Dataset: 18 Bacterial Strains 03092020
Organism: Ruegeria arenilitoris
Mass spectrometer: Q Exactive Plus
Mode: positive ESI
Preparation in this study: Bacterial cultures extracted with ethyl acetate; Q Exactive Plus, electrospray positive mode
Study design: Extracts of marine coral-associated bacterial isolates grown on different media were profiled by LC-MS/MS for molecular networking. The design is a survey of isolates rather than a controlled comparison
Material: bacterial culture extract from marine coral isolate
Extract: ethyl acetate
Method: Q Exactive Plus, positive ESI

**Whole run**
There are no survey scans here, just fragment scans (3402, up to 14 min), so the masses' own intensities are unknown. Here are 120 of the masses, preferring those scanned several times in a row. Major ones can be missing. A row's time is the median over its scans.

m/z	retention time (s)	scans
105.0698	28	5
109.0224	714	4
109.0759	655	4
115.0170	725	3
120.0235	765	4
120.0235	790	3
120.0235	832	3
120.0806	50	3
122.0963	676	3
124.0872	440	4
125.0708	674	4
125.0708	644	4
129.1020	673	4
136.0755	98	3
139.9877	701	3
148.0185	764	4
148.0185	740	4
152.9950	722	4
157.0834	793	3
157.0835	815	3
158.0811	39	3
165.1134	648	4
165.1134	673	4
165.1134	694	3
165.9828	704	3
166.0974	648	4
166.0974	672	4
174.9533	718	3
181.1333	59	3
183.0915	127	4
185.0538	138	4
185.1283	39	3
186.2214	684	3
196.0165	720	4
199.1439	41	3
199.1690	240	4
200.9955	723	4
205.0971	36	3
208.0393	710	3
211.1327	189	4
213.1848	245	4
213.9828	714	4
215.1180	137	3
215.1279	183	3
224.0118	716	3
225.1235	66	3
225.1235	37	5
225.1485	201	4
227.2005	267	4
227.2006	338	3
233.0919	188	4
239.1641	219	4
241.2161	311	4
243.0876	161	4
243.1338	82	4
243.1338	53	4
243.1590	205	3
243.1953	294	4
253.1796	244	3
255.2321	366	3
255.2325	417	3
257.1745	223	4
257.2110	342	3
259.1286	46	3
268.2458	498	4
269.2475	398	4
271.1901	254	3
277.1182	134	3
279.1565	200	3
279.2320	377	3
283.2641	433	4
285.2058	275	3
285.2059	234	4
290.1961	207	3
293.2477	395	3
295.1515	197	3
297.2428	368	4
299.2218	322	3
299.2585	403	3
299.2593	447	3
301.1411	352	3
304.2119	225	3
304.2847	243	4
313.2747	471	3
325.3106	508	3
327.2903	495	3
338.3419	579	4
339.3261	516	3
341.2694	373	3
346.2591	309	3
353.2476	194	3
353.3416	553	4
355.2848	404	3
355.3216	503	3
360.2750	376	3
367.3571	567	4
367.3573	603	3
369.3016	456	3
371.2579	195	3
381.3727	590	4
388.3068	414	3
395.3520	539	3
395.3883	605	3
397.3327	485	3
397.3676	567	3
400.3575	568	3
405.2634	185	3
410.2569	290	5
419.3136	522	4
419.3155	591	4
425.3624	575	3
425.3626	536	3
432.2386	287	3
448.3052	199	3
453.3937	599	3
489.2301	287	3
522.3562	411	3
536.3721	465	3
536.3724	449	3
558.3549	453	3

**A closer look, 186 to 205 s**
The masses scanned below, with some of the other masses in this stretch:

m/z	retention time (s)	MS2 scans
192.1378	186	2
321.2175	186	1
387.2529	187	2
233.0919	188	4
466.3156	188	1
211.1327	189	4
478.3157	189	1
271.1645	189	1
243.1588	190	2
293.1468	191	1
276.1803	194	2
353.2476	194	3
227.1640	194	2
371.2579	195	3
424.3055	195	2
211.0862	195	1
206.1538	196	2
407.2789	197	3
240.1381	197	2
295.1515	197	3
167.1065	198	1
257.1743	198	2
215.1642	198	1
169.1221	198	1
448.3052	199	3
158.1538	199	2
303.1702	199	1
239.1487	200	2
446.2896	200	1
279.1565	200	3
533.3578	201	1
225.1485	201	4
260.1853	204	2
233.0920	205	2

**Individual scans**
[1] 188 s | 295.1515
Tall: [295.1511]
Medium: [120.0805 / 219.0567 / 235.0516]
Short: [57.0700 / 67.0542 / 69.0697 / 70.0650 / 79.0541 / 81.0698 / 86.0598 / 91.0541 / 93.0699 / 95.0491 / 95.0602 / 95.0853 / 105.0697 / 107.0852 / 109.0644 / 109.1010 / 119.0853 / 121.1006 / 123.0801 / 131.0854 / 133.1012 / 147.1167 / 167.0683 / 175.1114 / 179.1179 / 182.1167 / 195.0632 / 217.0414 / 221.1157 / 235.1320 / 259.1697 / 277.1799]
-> Fragments with one fitting formula: 133.1012 C10H13+, 131.0854 C10H11+, 121.1006 C9H13+, 120.0805 C8H10N+, 119.0853 C9H11+, 109.1010 C8H13+, 107.0852 C8H11+, 105.0697 C8H9+, 95.0853 C7H11+, 95.0602 C5H7N2+, 93.0699 C7H9+, 91.0541 C7H7+, 86.0598 C4H8NO+, 81.0698 C6H9+, 79.0541 C6H7+, 70.0650 C4H8N+, 69.0697 C5H9+, 67.0542 C5H7+, 57.0700 C4H9+.

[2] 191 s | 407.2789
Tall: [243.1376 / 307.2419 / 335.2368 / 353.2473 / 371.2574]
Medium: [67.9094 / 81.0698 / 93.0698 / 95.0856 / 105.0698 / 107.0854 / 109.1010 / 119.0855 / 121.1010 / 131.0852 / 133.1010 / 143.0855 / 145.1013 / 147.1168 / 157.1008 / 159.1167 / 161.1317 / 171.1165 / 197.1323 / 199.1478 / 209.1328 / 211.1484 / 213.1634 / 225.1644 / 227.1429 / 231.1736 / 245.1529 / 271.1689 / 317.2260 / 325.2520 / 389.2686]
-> Putatively 3-alpha-7-beta-12-keto (C24H38O5, [M+H]+): OC1CCC2(C)C(C1)CC(O)C1C2CC(=O)C2(C)C(C(C)CCC(=O)O)CCC12. (Steroids and steroid derivatives).
Annotated peaks: m/z 81.0698 C6H9+ | m/z 93.0698 C7H9+ | m/z 95.0856 C7H11+ | m/z 105.0698 C8H9+ | m/z 107.0854 C8H11+ | m/z 109.1010 C8H13+ | m/z 119.0855 C9H11+ | m/z 121.1010 C9H13+ | m/z 131.0852 C10H11+ | m/z 133.1010 C10H13+ | m/z 143.0855 C11H11+ | m/z 145.1013 C11H13+ | m/z 147.1168 C11H15+ | m/z 157.1008 C12H13+ | m/z 159.1167 C12H15+ | m/z 161.1317 C12H17+ | m/z 171.1165 C13H15+ | m/z 197.1323 C15H17+ | m/z 199.1478 C15H19+ | m/z 209.1328 C16H17+ | m/z 211.1484 C16H19+ | m/z 213.1634 C16H21+ (C8H18O5 lost) | m/z 231.1736 C16H23O+ (C8H16O4 lost) | m/z 245.1529 C16H21O2+ (C8H18O3 lost) | m/z 307.2419 C23H31+ | m/z 317.2260 C24H29+ | m/z 325.2520 C23H33O+ | m/z 335.2368 C24H31O+ | m/z 353.2473 C24H33O2+ (3 H2O lost) | m/z 371.2574 C24H35O3+ (2 H2O lost) | m/z 389.2686 C24H37O4+ (H2O lost)

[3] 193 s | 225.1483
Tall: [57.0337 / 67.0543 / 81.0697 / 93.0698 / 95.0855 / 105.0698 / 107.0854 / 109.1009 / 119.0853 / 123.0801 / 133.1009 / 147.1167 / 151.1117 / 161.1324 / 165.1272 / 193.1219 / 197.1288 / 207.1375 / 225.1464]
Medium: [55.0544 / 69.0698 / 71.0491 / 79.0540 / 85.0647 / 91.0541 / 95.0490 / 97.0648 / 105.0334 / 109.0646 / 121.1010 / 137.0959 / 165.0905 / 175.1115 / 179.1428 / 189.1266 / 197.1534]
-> Mass differences fit H2O to 207.1375, CH4O to 193.1219, C2H4O2 to 165.1272, CH2O2 + H2O to 161.1324. Fragments with one fitting formula: 161.1324 C12H17+, 147.1167 C11H15+, 133.1009 C10H13+, 121.1010 C9H13+, 119.0853 C9H11+, 109.1009 C8H13+, 107.0854 C8H11+, 105.0698 C8H9+, 97.0648 C6H9O+, 95.0855 C7H11+, 93.0698 C7H9+, 91.0541 C7H7+, 81.0697 C6H9+, 79.0540 C6H7+, 69.0698 C5H9+, 67.0543 C5H7+, 57.0337 C3H5O+, 55.0544 C4H7+.

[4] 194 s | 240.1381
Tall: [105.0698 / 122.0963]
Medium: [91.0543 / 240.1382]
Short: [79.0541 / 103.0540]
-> [M+H]+ of C16H17NO, probably 2-phenyl-N-(2-phenylethyl)acetamide, O=C(Cc1ccccc1)NCCc1ccccc1. Likely class: Benzene and substituted derivatives.
Ranked candidates for C16H17NO [M+H]+: 2-phenyl-N-(2-phenylethyl)acetamide, O=C(Cc1ccccc1)NCCc1ccccc1 (72%) | something else (28%)
Annotated peaks: m/z 91.0543 C7H7+ benzyl/tropylium | m/z 105.0698 C8H9+ (*CCc1ccccc1) | m/z 122.0963 C8H12N+ (*NCCc1ccccc1) | m/z 240.1382 C16H18NO+ precursor

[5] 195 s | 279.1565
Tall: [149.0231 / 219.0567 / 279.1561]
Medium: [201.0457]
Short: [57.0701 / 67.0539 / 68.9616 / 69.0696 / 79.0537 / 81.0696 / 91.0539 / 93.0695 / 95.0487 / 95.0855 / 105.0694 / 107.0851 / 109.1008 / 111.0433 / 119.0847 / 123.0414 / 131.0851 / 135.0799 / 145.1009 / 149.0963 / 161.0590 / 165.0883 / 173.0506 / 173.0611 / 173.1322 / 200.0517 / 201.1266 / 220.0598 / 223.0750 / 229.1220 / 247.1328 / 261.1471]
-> Ion formula probably C14H24NaO4+. A better scan would help confirm this.

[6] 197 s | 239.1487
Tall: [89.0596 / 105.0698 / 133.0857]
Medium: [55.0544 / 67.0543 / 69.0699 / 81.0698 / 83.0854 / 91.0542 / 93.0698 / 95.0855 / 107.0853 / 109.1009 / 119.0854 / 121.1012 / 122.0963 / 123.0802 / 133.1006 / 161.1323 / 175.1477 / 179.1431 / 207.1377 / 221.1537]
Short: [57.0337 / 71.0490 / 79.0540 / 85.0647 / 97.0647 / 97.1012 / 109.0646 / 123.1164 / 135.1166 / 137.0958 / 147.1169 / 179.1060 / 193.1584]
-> [M+H]+ of C10H22O6; a weak lead is pentaethylene glycol, OCCOCCOCCOCCOCCO or something close to it.
Ranked candidates for C10H22O6 [M+H]+: pentaethylene glycol, OCCOCCOCCOCCOCCO (45%) | something else (55%)
Annotated peaks: m/z 55.0544 C4H7+ | m/z 67.0543 C5H7+ | m/z 69.0699 C5H9+ | m/z 71.0490 C4H7O+ | m/z 79.0540 C6H7+ | m/z 81.0698 C6H9+ | m/z 83.0854 C6H11+ | m/z 85.0647 C5H9O+ | m/z 89.0596 C4H9O2+ (C6H14O4 lost) | m/z 91.0542 C7H7+ | m/z 93.0698 C7H9+ | m/z 95.0855 C7H11+ | m/z 105.0698 C8H9+ | m/z 107.0853 C8H11+ | m/z 109.1009 C8H13+ | m/z 119.0854 C9H11+ | m/z 121.1012 C9H13+ | m/z 123.0802 C8H11O+ | m/z 133.0857 C6H13O3+ (C4H10O3 lost) | m/z 137.0958 C9H13O+

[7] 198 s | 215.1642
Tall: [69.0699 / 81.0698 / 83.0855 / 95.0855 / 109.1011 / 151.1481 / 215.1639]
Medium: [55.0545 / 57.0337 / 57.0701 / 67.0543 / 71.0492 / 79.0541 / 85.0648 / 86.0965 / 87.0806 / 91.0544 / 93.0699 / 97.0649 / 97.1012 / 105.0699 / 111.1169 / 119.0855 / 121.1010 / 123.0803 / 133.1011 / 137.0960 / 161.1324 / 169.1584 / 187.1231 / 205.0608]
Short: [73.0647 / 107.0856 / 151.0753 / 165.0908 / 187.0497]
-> Level 3: related to the [M+H-H2O]+ ion of Dodecanedioic acid, O=C(O)CCCCCCCCCCC(=O)O, with +H2 (+2.0157 Da). 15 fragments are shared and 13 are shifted. That gives C12H23O3+. Treat the relationship as a lead only.
Annotated peaks: m/z 55.0545 C4H7+ (C8H16O3 lost) | m/z 57.0337 C3H5O+ (C9H18O2 lost) | m/z 57.0701 C4H9+ (C8H14O3 lost) | m/z 67.0543 C5H7+ (C7H16O3 lost) | m/z 69.0699 C5H9+ (C7H14O3 lost) | m/z 71.0492 C4H7O+ (C8H16O2 lost) | m/z 73.0647 C4H9O+ (C8H14O2 lost) | m/z 79.0541 C6H7+ | m/z 81.0698 C6H9+ (C6H14O3 lost) | m/z 83.0855 C6H11+ (C6H12O3 lost) | m/z 85.0648 C5H9O+ (C7H14O2 lost) | m/z 87.0806 C5H11O+ (C7H12O2 lost) | m/z 91.0544 C7H7+ | m/z 93.0699 C7H9+ | m/z 95.0855 C7H11+ (C5H12O3 lost) | m/z 97.0649 C6H9O+ (C6H14O2 lost) | m/z 97.1012 C7H13+ (C5H10O3 lost) | m/z 105.0699 C8H9+ | m/z 107.0856 C8H11+ | m/z 109.1011 C8H13+ (C4H10O3 lost) | m/z 111.1169 C8H15+ (C4H8O3 lost) | m/z 119.0855 C9H11+ | m/z 121.1010 C9H13+ | m/z 133.1011 C10H13+ | m/z 151.1481 C11H19+ (CH2O2 + H2O lost) | m/z 161.1324 C12H17+ (3 H2O lost) | m/z 169.1584 C11H21O+ (CH2O2 lost) | m/z 215.1639 C12H23O3+ precursor

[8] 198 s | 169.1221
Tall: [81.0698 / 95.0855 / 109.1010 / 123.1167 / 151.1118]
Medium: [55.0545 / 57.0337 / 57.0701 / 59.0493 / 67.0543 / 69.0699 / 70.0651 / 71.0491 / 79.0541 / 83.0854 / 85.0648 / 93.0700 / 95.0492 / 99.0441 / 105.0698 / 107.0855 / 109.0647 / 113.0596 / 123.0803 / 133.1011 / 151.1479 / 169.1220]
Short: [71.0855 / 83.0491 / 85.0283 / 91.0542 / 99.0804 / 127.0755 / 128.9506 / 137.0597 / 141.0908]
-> Ion formula C10H17O2+; adduct and structure open.
Annotated peaks: m/z 55.0545 C4H7+ (C6H10O2 lost) | m/z 57.0337 C3H5O+ (C7H12O lost) | m/z 57.0701 C4H9+ (C6H8O2 lost) | m/z 59.0493 C3H7O+ (C7H10O lost) | m/z 67.0543 C5H7+ (C5H10O2 lost) | m/z 69.0699 C5H9+ (C5H8O2 lost) | m/z 71.0491 C4H7O+ (C6H10O lost) | m/z 79.0541 C6H7+ (C4H10O2 lost) | m/z 81.0698 C6H9+ (C4H8O2 lost) | m/z 83.0854 C6H11+ (C4H6O2 lost) | m/z 85.0648 C5H9O+ (C5H8O lost) | m/z 91.0542 C7H7+ | m/z 93.0700 C7H9+ (C3H8O2 lost) | m/z 95.0492 C6H7O+ (C4H10O lost) | m/z 95.0855 C7H11+ (C3H6O2 lost) | m/z 99.0441 C5H7O2+ (C5H10 lost) | m/z 99.0804 C6H11O+ (C4H6O lost) | m/z 105.0698 C8H9+ | m/z 107.0855 C8H11+ (C2H6O2 lost) | m/z 109.0647 C7H9O+ (C3H8O lost) | m/z 109.1010 C8H13+ (C2H4O2 lost) | m/z 113.0596 C6H9O2+ (C4H8 lost) | m/z 123.0803 C8H11O+ (C2H6O lost) | m/z 123.1167 C9H15+ (CH2O2 lost) | m/z 127.0755 C7H11O2+ (C3H6 lost) | m/z 133.1011 C10H13+ (2 H2O lost) | m/z 151.1118 C10H15O+ (H2O lost) | m/z 169.1220 C10H17O2+ precursor

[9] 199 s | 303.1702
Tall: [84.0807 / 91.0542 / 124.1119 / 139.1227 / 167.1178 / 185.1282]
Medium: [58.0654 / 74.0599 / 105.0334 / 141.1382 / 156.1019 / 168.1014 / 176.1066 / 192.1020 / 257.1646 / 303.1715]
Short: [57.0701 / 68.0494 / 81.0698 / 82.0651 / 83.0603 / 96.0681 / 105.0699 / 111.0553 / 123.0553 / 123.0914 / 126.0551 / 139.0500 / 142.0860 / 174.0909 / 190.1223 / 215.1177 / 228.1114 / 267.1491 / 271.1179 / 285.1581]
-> Ion C17H23N2O3+, likely [M+H]+ of C17H22N2O3; structure open.
Annotated peaks: m/z 58.0654 C3H8N+ | m/z 74.0599 C3H8NO+ | m/z 84.0807 C5H10N+ | m/z 91.0542 C7H7+ | m/z 105.0334 C7H5O+ (C10H18N2O2 lost) | m/z 111.0553 C5H7N2O+ (C12H16O2 lost) | m/z 124.1119 C8H14N+ (C9H9NO3 lost) | m/z 139.1227 C8H15N2+ (C9H8O3 lost) | m/z 141.1382 C8H17N2+ (C9H6O3 lost) | m/z 156.1019 C8H14NO2+ (C9H9NO lost) | m/z 167.1178 C9H15N2O+ (C8H8O2 lost) | m/z 168.1014 C9H14NO2+ (C8H9NO lost) | m/z 174.0909 C11H12NO+ (C6H11NO2 lost) | m/z 176.1066 C11H14NO+ (C6H9NO2 lost) | m/z 185.1282 C9H17N2O2+ (C8H6O lost) | m/z 192.1020 C11H14NO2+ (C6H9NO lost) | m/z 257.1646 C16H21N2O+ (CH2O2 lost) | m/z 303.1715 C17H23N2O3+ precursor

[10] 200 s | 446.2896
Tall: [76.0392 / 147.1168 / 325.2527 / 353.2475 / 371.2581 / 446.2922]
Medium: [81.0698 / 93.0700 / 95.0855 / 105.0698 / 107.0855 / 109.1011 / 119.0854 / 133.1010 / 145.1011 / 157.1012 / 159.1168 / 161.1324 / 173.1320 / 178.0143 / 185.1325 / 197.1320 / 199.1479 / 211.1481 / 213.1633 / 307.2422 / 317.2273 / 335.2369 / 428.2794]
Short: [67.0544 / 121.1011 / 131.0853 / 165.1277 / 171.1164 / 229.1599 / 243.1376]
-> Ion formula C26H40NO5+; adduct and structure open. Likely class: Steroids and steroid derivatives.
Annotated peaks: m/z 67.0544 C5H7+ | m/z 76.0392 C2H6NO2+ | m/z 81.0698 C6H9+ | m/z 93.0700 C7H9+ | m/z 95.0855 C7H11+ | m/z 105.0698 C8H9+ | m/z 107.0855 C8H11+ | m/z 109.1011 C8H13+ | m/z 119.0854 C9H11+ | m/z 121.1011 C9H13+ | m/z 131.0853 C10H11+ | m/z 133.1010 C10H13+ | m/z 145.1011 C11H13+ | m/z 147.1168 C11H15+ | m/z 157.1012 C12H13+ | m/z 159.1168 C12H15+ | m/z 161.1324 C12H17+ | m/z 165.1277 C11H17O+ | m/z 171.1164 C13H15+ | m/z 173.1320 C13H17+ | m/z 185.1325 C14H17+ | m/z 197.1320 C15H17+ | m/z 199.1479 C15H19+ | m/z 211.1481 C16H19+ | m/z 213.1633 C16H21+ | m/z 229.1599 C16H21O+ | m/z 243.1376 C16H19O2+ | m/z 307.2422 C23H31+ (C3H9NO5 lost) | m/z 317.2273 C24H29+ | m/z 325.2527 C23H33O+ (C3H7NO4 lost) | m/z 335.2369 C24H31O+ | m/z 353.2475 C24H33O2+ (C2H7NO3 lost) | m/z 371.2581 C24H35O3+ (C2H5NO2 lost) | m/z 428.2794 C26H38NO4+ (H2O lost) | m/z 446.2922 C26H40NO5+ precursor

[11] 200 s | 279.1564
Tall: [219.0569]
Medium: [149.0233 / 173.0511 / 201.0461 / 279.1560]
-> Ion formula probably C14H24NaO4+. Another ion of the same compound would help confirm this.

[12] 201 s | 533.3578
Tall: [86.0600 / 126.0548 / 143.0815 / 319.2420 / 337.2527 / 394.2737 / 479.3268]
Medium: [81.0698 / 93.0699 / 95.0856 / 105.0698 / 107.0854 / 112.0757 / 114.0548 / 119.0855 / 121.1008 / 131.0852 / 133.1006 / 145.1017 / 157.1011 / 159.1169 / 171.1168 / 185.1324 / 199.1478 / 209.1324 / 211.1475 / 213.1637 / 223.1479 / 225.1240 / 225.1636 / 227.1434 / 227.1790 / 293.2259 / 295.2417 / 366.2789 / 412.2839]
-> Level 3: related to the [M+H]+ ion of a known compound, CC(CCC(=O)NCC(=O)O)C1CCC2C3C(O)CC4CC(O)CCC4(C)C3CC(NC(C)(C)C(=O)O)C12C, with -H2O (-18.0106 Da). (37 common, 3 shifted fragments) That gives C30H49N2O6+. Most simply water lost: an anhydro form, or an in-source dehydration ion of the same compound, position undetermined. The scaffold is a hypothesis.
Annotated peaks: m/z 81.0698 C6H9+ | m/z 86.0600 C4H8NO+ | m/z 93.0699 C7H9+ | m/z 95.0856 C7H11+ | m/z 105.0698 C8H9+ | m/z 107.0854 C8H11+ | m/z 112.0757 C6H10NO+ | m/z 114.0548 C5H8NO2+ | m/z 119.0855 C9H11+ | m/z 121.1008 C9H13+ | m/z 131.0852 C10H11+ | m/z 133.1006 C10H13+ | m/z 143.0815 C6H11N2O2+ | m/z 145.1017 C11H13+ | m/z 157.1011 C12H13+ | m/z 159.1169 C12H15+ | m/z 171.1168 C13H15+ | m/z 185.1324 C14H17+ | m/z 199.1478 C15H19+ | m/z 209.1324 C16H17+ | m/z 211.1475 C16H19+ | m/z 213.1637 C16H21+ | m/z 223.1479 C17H19+ | m/z 225.1636 C17H21+ | m/z 227.1434 C16H19O+ | m/z 227.1790 C17H23+ | m/z 293.2259 C22H29+ | m/z 295.2417 C22H31+ | m/z 337.2527 C24H33O+ (C6H16N2O5 lost) | m/z 366.2789 C25H36NO+ (C5H13NO5 lost) | m/z 412.2839 C26H38NO3+ (C4H11NO3 lost) | m/z 479.3268 C30H43N2O3+ (3 H2O lost)

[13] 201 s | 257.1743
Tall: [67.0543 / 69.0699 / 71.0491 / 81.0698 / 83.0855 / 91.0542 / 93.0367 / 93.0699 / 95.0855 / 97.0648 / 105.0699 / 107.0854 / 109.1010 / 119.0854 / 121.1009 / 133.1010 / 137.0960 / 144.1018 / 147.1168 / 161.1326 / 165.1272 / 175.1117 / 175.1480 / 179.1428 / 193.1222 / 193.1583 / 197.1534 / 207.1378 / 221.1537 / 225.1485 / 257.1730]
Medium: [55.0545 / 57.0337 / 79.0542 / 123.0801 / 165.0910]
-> Mass differences fit CH4O to 225.1485, 2 H2O to 221.1537, C2H4O2 to 197.1534, CH2O2 + H2O to 193.1583. Fragments with one fitting formula: 121.1009 C9H13+, 109.1010 C8H13+, 107.0854 C8H11+, 97.0648 C6H9O+, 95.0855 C7H11+, 93.0699 C7H9+, 83.0855 C6H11+, 81.0698 C6H9+, 79.0542 C6H7+, 71.0491 C4H7O+, 69.0699 C5H9+, 67.0543 C5H7+, 57.0337 C3H5O+, 55.0545 C4H7+.

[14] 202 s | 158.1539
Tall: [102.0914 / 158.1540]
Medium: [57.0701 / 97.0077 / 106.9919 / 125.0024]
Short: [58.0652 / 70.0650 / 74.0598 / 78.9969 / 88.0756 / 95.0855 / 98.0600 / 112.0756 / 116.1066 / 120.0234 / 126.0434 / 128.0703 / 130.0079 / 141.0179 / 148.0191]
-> Ion C9H20NO+, likely [M+H]+ of C9H19NO; structure open.
Annotated peaks: m/z 57.0701 C4H9+ (C5H11NO lost) | m/z 102.0914 C5H12NO+ (C4H8 lost) | m/z 158.1540 C9H20NO+ precursor

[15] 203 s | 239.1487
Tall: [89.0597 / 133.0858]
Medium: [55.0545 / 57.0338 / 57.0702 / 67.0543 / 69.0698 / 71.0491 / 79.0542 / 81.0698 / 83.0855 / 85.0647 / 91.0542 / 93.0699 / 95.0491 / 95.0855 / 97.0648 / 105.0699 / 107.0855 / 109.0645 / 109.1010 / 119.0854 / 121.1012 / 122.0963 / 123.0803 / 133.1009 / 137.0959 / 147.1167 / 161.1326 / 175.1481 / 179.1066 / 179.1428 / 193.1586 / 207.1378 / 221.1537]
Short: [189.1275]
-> Ion formula probably C10H23O6+.
Ranked candidates for C10H22O6 [M+H]+: pentaethylene glycol, OCCOCCOCCOCCOCCO (23%) | something else (77%)
Annotated peaks: m/z 55.0545 C4H7+ | m/z 57.0338 C3H5O+ | m/z 57.0702 C4H9+ (C6H14O6 lost) | m/z 67.0543 C5H7+ | m/z 69.0698 C5H9+ | m/z 71.0491 C4H7O+ | m/z 79.0542 C6H7+ | m/z 81.0698 C6H9+ | m/z 83.0855 C6H11+ | m/z 85.0647 C5H9O+ | m/z 89.0597 C4H9O2+ (C6H14O4 lost) | m/z 91.0542 C7H7+ | m/z 93.0699 C7H9+ | m/z 95.0491 C6H7O+ | m/z 95.0855 C7H11+ | m/z 97.0648 C6H9O+ | m/z 105.0699 C8H9+ | m/z 107.0855 C8H11+ | m/z 109.0645 C7H9O+ | m/z 109.1010 C8H13+ | m/z 119.0854 C9H11+ | m/z 121.1012 C9H13+ | m/z 123.0803 C8H11O+ | m/z 133.0858 C6H13O3+ (C4H10O3 lost) | m/z 137.0959 C9H13O+

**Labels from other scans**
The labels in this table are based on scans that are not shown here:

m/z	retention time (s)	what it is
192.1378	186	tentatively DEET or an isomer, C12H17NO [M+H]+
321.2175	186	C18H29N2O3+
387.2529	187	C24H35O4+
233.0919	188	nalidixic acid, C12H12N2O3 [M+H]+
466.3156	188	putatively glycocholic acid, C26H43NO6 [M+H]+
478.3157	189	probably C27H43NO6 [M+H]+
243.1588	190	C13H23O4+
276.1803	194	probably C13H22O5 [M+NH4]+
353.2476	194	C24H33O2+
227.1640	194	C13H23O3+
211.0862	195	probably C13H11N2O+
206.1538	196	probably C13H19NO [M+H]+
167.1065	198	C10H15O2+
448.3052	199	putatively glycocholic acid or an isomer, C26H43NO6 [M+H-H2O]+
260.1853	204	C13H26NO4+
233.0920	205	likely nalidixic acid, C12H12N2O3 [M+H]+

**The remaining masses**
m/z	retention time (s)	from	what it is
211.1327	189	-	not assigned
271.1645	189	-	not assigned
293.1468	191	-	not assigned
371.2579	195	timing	probably [M+H-2H2O]+ of the molecule that gives 407.2789 (putatively 3-alpha-7-beta-12-keto)
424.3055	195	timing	probably [M+NH4]+ of the molecule that gives 407.2789 (putatively 3-alpha-7-beta-12-keto)
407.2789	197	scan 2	putatively 3-alpha-7-beta-12-keto, C24H38O5 [M+H]+
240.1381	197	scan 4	likely 2-phenyl-N-(2-phenylethyl)acetamide, C16H17NO [M+H]+
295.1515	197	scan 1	not assigned
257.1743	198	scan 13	not assigned
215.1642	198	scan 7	C12H23O3+
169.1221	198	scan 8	C10H17O2+
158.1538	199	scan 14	probably C9H19NO [M+H]+
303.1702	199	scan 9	probably C17H22N2O3 [M+H]+
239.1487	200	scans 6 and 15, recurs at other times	tentatively pentaethylene glycol or an isomer, C10H22O6 [M+H]+, usually a lab contaminant (perhaps background, or a peak's tail)
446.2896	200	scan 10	C26H40NO5+
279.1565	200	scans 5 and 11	tentatively C14H24NaO4+
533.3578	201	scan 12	C30H49N2O6+
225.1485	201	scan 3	not assigned

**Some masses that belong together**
- At 197 s, 3 masses probably come from one molecule, putatively 3-alpha-7-beta-12-keto (C24H38O5): 407.2789 [M+H]+, 424.3055 [M+NH4]+ and 371.2579 [M+H-2H2O]+.